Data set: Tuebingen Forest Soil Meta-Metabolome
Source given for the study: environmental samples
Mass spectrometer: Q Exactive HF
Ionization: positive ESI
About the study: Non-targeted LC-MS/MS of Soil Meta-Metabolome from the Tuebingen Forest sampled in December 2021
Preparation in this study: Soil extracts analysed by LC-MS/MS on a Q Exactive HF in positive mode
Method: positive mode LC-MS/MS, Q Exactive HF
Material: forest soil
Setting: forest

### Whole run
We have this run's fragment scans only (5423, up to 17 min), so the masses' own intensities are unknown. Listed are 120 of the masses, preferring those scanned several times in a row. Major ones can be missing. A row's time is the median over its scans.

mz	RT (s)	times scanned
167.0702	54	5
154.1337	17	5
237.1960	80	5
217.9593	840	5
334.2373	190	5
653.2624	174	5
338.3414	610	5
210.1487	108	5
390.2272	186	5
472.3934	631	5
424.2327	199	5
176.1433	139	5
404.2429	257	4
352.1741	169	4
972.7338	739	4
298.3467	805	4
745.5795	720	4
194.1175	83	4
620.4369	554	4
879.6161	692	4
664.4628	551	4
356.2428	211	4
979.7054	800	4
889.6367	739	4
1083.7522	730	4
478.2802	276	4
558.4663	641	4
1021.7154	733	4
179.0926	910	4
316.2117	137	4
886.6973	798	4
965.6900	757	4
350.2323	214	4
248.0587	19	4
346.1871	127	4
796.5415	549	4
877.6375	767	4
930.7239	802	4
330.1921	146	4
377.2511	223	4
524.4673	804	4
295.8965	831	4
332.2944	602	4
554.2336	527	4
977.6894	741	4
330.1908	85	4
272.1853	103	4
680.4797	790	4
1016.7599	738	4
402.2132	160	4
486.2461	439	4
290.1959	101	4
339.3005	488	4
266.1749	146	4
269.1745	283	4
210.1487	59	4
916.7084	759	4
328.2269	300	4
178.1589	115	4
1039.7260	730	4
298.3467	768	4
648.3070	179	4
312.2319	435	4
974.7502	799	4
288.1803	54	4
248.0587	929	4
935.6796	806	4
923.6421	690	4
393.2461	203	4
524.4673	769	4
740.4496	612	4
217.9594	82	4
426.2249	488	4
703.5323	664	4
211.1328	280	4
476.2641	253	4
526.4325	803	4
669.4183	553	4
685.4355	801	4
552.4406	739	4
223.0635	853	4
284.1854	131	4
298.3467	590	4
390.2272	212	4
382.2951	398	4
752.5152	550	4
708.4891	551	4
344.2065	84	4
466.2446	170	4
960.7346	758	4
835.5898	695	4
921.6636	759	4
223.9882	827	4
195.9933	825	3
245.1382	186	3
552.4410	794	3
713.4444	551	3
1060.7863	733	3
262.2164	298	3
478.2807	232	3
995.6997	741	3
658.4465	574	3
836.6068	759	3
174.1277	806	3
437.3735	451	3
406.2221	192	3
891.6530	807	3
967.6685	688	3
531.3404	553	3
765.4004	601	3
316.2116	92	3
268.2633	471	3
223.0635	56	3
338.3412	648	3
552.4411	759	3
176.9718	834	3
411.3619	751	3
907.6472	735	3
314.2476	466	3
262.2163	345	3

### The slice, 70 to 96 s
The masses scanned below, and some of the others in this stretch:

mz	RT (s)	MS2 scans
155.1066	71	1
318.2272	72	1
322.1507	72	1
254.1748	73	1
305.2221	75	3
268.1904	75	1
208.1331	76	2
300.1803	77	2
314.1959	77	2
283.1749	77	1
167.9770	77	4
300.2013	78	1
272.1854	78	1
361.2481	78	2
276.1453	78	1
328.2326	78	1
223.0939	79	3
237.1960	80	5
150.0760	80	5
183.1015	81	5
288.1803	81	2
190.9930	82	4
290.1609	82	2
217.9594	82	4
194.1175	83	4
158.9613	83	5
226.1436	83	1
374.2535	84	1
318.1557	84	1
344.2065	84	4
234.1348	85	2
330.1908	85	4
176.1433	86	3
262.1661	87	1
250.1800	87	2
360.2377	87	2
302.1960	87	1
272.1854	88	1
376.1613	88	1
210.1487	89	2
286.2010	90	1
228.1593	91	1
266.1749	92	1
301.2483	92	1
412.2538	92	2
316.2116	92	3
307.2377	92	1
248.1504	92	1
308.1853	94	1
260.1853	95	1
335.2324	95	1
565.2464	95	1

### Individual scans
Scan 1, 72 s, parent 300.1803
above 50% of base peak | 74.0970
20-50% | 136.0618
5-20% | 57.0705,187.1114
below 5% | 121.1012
Composition C15H26NO5+; not identified further. (p = 0.99).
Assigned peaks: m/z 57.0705 C4H9+; m/z 187.1114 C13H15O+

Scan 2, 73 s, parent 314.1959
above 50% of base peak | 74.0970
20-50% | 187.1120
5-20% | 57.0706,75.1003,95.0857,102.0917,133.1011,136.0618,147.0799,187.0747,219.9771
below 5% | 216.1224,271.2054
Composition C16H28NO5+; not identified further. (p = 0.99).
Assigned peaks: m/z 57.0706 C4H9+; m/z 95.0857 C7H11+; m/z 147.0799 C10H11O+; m/z 187.1120 C13H15O+; m/z 216.1224 C10H18NO4+

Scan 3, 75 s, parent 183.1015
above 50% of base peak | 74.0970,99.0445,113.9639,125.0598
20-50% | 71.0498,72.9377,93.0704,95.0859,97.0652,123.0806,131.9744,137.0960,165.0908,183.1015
Composition C10H15O3+; not identified further. (p = 1.00).
Assigned peaks: m/z 71.0498 C4H7O+; m/z 93.0704 C7H9+; m/z 95.0859 C7H11+; m/z 97.0652 C6H9O+; m/z 99.0445 C5H7O2+; m/z 123.0806 C8H11O+; m/z 125.0598 C7H9O2+; m/z 137.0960 C9H13O+; m/z 165.0908 C10H13O2+; m/z 183.1015 C10H15O3+ precursor

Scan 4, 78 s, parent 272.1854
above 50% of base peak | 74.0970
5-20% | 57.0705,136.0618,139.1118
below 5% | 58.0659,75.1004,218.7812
Composition C14H26NO4+; not identified further. (p = 1.00).
Assigned peaks: m/z 57.0705 C4H9+; m/z 139.1118 C9H15O+

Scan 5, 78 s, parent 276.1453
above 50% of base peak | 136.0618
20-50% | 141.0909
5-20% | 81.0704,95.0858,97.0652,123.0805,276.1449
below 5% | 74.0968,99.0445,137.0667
Best formula C13H17N5O2 as [M+H]+; not identified further.
Assigned peaks: m/z 74.0968 C4H12N+; m/z 81.0704 C6H9+; m/z 95.0858 C7H11+; m/z 97.0652 C6H9O+; m/z 99.0445 C5H7O2+; m/z 123.0805 C8H11O+; m/z 141.0909 C8H13O2+; m/z 276.1449 C13H18N5O2+ precursor

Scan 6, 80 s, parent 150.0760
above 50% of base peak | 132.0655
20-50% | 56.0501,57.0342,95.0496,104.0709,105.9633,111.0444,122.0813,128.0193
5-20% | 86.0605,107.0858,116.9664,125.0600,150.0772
C5H12NO4+; most likely C5H11NO4 as [M+H]+. No structure assigned. Some main peaks are unassigned, so the spectrum may be mixed.

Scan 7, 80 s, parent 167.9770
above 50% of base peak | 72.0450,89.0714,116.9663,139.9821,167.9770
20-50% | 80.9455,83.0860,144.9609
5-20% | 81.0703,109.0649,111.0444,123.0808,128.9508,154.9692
Mass differences fit CO to 139.9821.

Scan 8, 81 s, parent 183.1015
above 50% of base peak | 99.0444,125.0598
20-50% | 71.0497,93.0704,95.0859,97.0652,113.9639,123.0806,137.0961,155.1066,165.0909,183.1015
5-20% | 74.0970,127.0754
Composition C10H15O3+; not identified further. (p = 1.00).
Assigned peaks: m/z 71.0497 C4H7O+; m/z 93.0704 C7H9+; m/z 95.0859 C7H11+; m/z 97.0652 C6H9O+; m/z 99.0444 C5H7O2+; m/z 123.0806 C8H11O+; m/z 125.0598 C7H9O2+; m/z 127.0754 C7H11O2+; m/z 137.0961 C9H13O+; m/z 155.1066 C9H15O2+; m/z 165.0909 C10H13O2+; m/z 183.1015 C10H15O3+ precursor

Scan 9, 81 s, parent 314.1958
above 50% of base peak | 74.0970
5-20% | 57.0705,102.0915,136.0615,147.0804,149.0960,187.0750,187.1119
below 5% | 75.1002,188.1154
Composition C16H28NO5+; not identified further. (p = 0.99).
Assigned peaks: m/z 57.0705 C4H9+; m/z 147.0804 C10H11O+; m/z 149.0960 C10H13O+; m/z 187.1119 C13H15O+

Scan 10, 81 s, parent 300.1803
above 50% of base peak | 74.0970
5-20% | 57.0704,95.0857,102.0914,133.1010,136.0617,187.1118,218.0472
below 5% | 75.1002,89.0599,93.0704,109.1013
Composition C15H26NO5+; not identified further. (p = 0.99).
Assigned peaks: m/z 57.0704 C4H9+; m/z 89.0599 C4H9O2+; m/z 93.0704 C7H9+; m/z 95.0857 C7H11+; m/z 109.1013 C8H13+; m/z 187.1118 C13H15O+

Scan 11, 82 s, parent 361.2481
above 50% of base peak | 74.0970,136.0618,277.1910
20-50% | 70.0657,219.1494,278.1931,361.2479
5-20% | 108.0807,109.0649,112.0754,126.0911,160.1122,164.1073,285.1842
Small ions: 164.1073 C10H14NO+, 160.1122 C11H14N+, 126.0911 C7H12NO+, 112.0754 C6H10NO+, 109.0649 C7H9O+, 108.0807 C7H10N+.

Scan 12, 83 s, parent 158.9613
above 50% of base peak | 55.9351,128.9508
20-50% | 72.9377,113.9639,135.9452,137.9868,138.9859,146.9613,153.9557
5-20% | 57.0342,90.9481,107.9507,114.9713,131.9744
Reads as salt cluster ion. (p = 0.80)

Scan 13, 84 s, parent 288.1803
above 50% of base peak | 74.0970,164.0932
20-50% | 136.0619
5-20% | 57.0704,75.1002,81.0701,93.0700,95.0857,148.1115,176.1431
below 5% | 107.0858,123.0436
Best ion formula, uncertain: C14H26NO5+. (p = 0.65).
Assigned peaks: m/z 57.0704 C4H9+; m/z 81.0701 C6H9+; m/z 93.0700 C7H9+; m/z 95.0857 C7H11+; m/z 107.0858 C8H11+; m/z 123.0436 C7H7O2+; m/z 176.1431 C12H18N+

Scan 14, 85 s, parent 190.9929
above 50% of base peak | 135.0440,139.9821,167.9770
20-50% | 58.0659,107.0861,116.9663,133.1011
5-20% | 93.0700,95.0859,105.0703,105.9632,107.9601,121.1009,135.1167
Reads as inorganic or metal-containing ion. (p = 0.80)

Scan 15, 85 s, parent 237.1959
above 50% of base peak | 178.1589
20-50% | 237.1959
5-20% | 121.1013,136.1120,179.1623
C14H25N2O+; most likely C14H24N2O as [M+H]+. No structure assigned. (p = 0.87).
Possible structures for C14H24N2O [M+H]+ (probability): CC(=O)NC1(C)CCC2CC1C(C)=NC2(C)C 0.11; not listed 0.89
Assigned peaks: m/z 136.1120 C9H14N+; m/z 178.1589 C12H20N+; m/z 237.1959 C14H25N2O+ precursor

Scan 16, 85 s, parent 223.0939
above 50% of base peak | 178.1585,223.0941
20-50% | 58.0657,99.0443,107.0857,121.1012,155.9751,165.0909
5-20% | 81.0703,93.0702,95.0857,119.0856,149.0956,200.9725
C10H16NaO4+; most likely C10H16O4 as [M+Na]+. No structure assigned. Another ion of the same compound would help confirm this. (p = 0.77).
Assigned peaks: m/z 81.0703 C6H9+; m/z 93.0702 C7H9+; m/z 95.0857 C7H11+; m/z 99.0443 C5H7O2+; m/z 107.0857 C8H11+; m/z 119.0856 C9H11+; m/z 149.0956 C10H13O+; m/z 165.0909 C10H13O2+; m/z 223.0941 C10H16NaO4+ precursor

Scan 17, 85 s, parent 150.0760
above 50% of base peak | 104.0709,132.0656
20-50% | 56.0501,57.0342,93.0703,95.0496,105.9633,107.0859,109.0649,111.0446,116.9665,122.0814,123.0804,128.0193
C5H12NO4+; most likely C5H11NO4 as [M+H]+. No structure assigned. Some main peaks are unassigned, so the spectrum may be mixed.

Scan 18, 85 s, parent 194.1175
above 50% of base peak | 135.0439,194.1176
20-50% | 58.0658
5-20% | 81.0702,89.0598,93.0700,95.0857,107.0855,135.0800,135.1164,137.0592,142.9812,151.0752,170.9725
Best ion formula, uncertain: C11H16NO2+. (p = 0.73).
Assigned peaks: m/z 58.0658 C3H8N+; m/z 81.0702 C6H9+; m/z 93.0700 C7H9+; m/z 95.0857 C7H11+; m/z 107.0855 C8H11+; m/z 135.0439 C8H7O2+; m/z 135.0800 C9H11O+; m/z 137.0592 C8H9O2+; m/z 151.0752 C9H11O2+; m/z 194.1176 C11H16NO2+ precursor

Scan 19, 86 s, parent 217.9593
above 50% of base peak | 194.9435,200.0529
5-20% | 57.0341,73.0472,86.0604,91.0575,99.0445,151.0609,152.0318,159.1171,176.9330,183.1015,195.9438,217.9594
Reads as inorganic or metal-containing ion. This scan alone may not settle the call. (p = 0.78)

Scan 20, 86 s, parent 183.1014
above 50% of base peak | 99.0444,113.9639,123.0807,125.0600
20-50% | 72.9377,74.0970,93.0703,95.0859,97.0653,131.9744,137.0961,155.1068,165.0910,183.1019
C10H15O3+; most likely C10H14O3 as [M+H]+. No structure assigned. (p = 0.83).
Assigned peaks: m/z 93.0703 C7H9+; m/z 95.0859 C7H11+; m/z 97.0653 C6H9O+; m/z 99.0444 C5H7O2+; m/z 123.0807 C8H11O+; m/z 125.0600 C7H9O2+; m/z 137.0961 C9H13O+; m/z 155.1068 C9H15O2+; m/z 165.0910 C10H13O2+; m/z 183.1019 C10H15O3+ precursor

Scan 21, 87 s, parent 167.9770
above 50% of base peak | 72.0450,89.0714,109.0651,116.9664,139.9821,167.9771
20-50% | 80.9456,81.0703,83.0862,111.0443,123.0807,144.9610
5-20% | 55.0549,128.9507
Mass differences fit CO to 139.9821.

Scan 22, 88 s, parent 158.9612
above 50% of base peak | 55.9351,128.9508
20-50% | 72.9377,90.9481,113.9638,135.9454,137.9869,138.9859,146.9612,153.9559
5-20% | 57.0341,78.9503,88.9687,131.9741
Reads as inorganic or metal-containing ion. (p = 0.80)

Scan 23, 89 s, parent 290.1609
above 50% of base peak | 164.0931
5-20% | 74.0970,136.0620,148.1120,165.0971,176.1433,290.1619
C14H20N5O2+; most likely C14H19N5O2 as [M+H]+. No structure assigned. (p = 0.70).
Assigned peaks: m/z 74.0970 C4H12N+; m/z 148.1120 C10H14N+; m/z 164.0931 C7H10N5+; m/z 176.1433 C12H18N+; m/z 290.1619 C14H20N5O2+ precursor

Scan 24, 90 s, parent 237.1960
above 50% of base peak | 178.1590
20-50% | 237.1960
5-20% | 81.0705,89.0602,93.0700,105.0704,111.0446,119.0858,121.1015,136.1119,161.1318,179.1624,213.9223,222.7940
C14H25N2O+; most likely C14H24N2O as [M+H]+. No structure assigned. This scan alone may not settle the call. (p = 0.81).
Assigned peaks: m/z 81.0705 C6H9+; m/z 93.0700 C7H9+; m/z 105.0704 C8H9+; m/z 119.0858 C9H11+; m/z 136.1119 C9H14N+; m/z 161.1318 C12H17+; m/z 178.1590 C12H20N+; m/z 237.1960 C14H25N2O+ precursor

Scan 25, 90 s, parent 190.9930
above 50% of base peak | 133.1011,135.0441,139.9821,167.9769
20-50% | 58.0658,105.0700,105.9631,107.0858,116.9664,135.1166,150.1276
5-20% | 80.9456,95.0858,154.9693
Reads as inorganic or metal-containing ion. (p = 0.80)

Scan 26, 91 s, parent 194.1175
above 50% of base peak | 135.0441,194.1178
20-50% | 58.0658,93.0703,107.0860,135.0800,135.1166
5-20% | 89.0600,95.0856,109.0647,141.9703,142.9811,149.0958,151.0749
C11H16NO2+; most likely C11H15NO2 as [M+H]+. No structure assigned. (p = 0.84).
Possible structures for C11H15NO2 [M+H]+ (probability): 1,3-Benzodioxolylbutanamine, CCC(N)Cc1ccc2c(c1)OCO2 0.19; not listed 0.81
Assigned peaks: m/z 58.0658 C3H8N+; m/z 93.0703 C7H9+; m/z 95.0856 C7H11+; m/z 107.0860 C8H11+; m/z 109.0647 C7H9O+; m/z 135.0441 C8H7O2+; m/z 135.0800 C9H11O+; m/z 149.0958 C10H13O+; m/z 151.0749 C9H11O2+; m/z 194.1178 C11H16NO2+ precursor

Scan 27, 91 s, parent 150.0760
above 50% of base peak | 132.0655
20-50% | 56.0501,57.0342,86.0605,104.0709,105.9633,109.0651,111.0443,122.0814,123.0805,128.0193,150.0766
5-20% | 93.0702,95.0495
C5H12NO4+; most likely C5H11NO4 as [M+H]+. No structure assigned. Some main peaks are unassigned, so the spectrum may be mixed.

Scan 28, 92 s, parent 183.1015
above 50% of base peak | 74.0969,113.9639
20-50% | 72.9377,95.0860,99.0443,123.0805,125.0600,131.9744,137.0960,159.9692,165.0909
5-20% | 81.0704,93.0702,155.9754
Best ion formula, uncertain: C10H15O3+. Some main peaks are unassigned, so the spectrum may be mixed.

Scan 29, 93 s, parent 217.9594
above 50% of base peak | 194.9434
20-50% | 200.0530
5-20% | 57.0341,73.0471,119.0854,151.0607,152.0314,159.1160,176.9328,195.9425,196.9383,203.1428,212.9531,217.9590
Reads as inorganic or metal-containing ion. This scan alone may not settle the call. (p = 0.78)

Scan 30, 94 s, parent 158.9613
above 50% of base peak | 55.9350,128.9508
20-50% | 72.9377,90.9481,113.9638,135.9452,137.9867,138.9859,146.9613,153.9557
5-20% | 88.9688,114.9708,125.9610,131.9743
Reads as inorganic or metal-containing ion. (p = 0.80)

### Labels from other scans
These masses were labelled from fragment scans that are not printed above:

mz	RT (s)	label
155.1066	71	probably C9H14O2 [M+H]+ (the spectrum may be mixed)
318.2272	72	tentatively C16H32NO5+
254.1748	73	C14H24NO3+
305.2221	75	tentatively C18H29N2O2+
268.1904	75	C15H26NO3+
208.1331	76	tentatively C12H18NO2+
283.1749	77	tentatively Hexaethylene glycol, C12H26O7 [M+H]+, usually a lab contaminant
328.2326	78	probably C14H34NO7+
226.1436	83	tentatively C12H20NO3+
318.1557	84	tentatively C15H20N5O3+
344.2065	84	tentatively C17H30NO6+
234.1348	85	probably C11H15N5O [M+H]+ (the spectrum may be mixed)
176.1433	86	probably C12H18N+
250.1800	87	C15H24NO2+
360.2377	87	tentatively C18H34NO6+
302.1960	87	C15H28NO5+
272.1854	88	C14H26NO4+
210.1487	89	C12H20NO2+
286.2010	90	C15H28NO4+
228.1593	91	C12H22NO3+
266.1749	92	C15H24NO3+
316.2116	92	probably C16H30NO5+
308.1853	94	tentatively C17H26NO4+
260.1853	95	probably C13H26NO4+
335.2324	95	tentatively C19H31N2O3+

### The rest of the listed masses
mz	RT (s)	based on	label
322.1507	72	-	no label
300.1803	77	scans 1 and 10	C15H26NO5+
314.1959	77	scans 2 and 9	C16H28NO5+
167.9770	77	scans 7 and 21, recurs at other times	no label (perhaps background, or a peak's tail)
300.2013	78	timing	probably [M+NH4]+ of the molecule that gives 283.1749 (tentatively Hexaethylene glycol), usually a lab contaminant
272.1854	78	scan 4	C14H26NO4+
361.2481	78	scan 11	no label
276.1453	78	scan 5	probably C13H17N5O2 [M+H]+
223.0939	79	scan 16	probably C10H16O4 [M+Na]+
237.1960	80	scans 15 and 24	probably C14H24N2O [M+H]+
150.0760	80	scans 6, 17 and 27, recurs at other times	probably C5H11NO4 [M+H]+ (the spectrum may be mixed) (perhaps background, or a peak's tail)
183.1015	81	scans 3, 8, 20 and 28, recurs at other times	probably C10H14O3 [M+H]+ (perhaps background, or a peak's tail)
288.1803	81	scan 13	tentatively C14H26NO5+
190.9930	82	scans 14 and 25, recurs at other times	probably an inorganic or metal-containing ion (perhaps background, or a peak's tail)
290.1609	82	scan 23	probably C14H19N5O2 [M+H]+
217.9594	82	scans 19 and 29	probably an inorganic or metal-containing ion
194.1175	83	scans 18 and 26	probably C11H15NO2 [M+H]+
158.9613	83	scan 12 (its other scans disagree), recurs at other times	probably a salt cluster ion (perhaps background, or a peak's tail)
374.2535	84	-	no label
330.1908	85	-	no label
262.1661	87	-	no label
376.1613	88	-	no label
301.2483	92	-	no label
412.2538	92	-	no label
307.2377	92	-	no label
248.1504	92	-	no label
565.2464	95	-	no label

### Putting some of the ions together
- At 77 s, 2 masses probably come from one molecule, tentatively Hexaethylene glycol (C12H26O7), usually a lab contaminant: 283.1749 [M+H]+ and 300.2013 [M+NH4]+.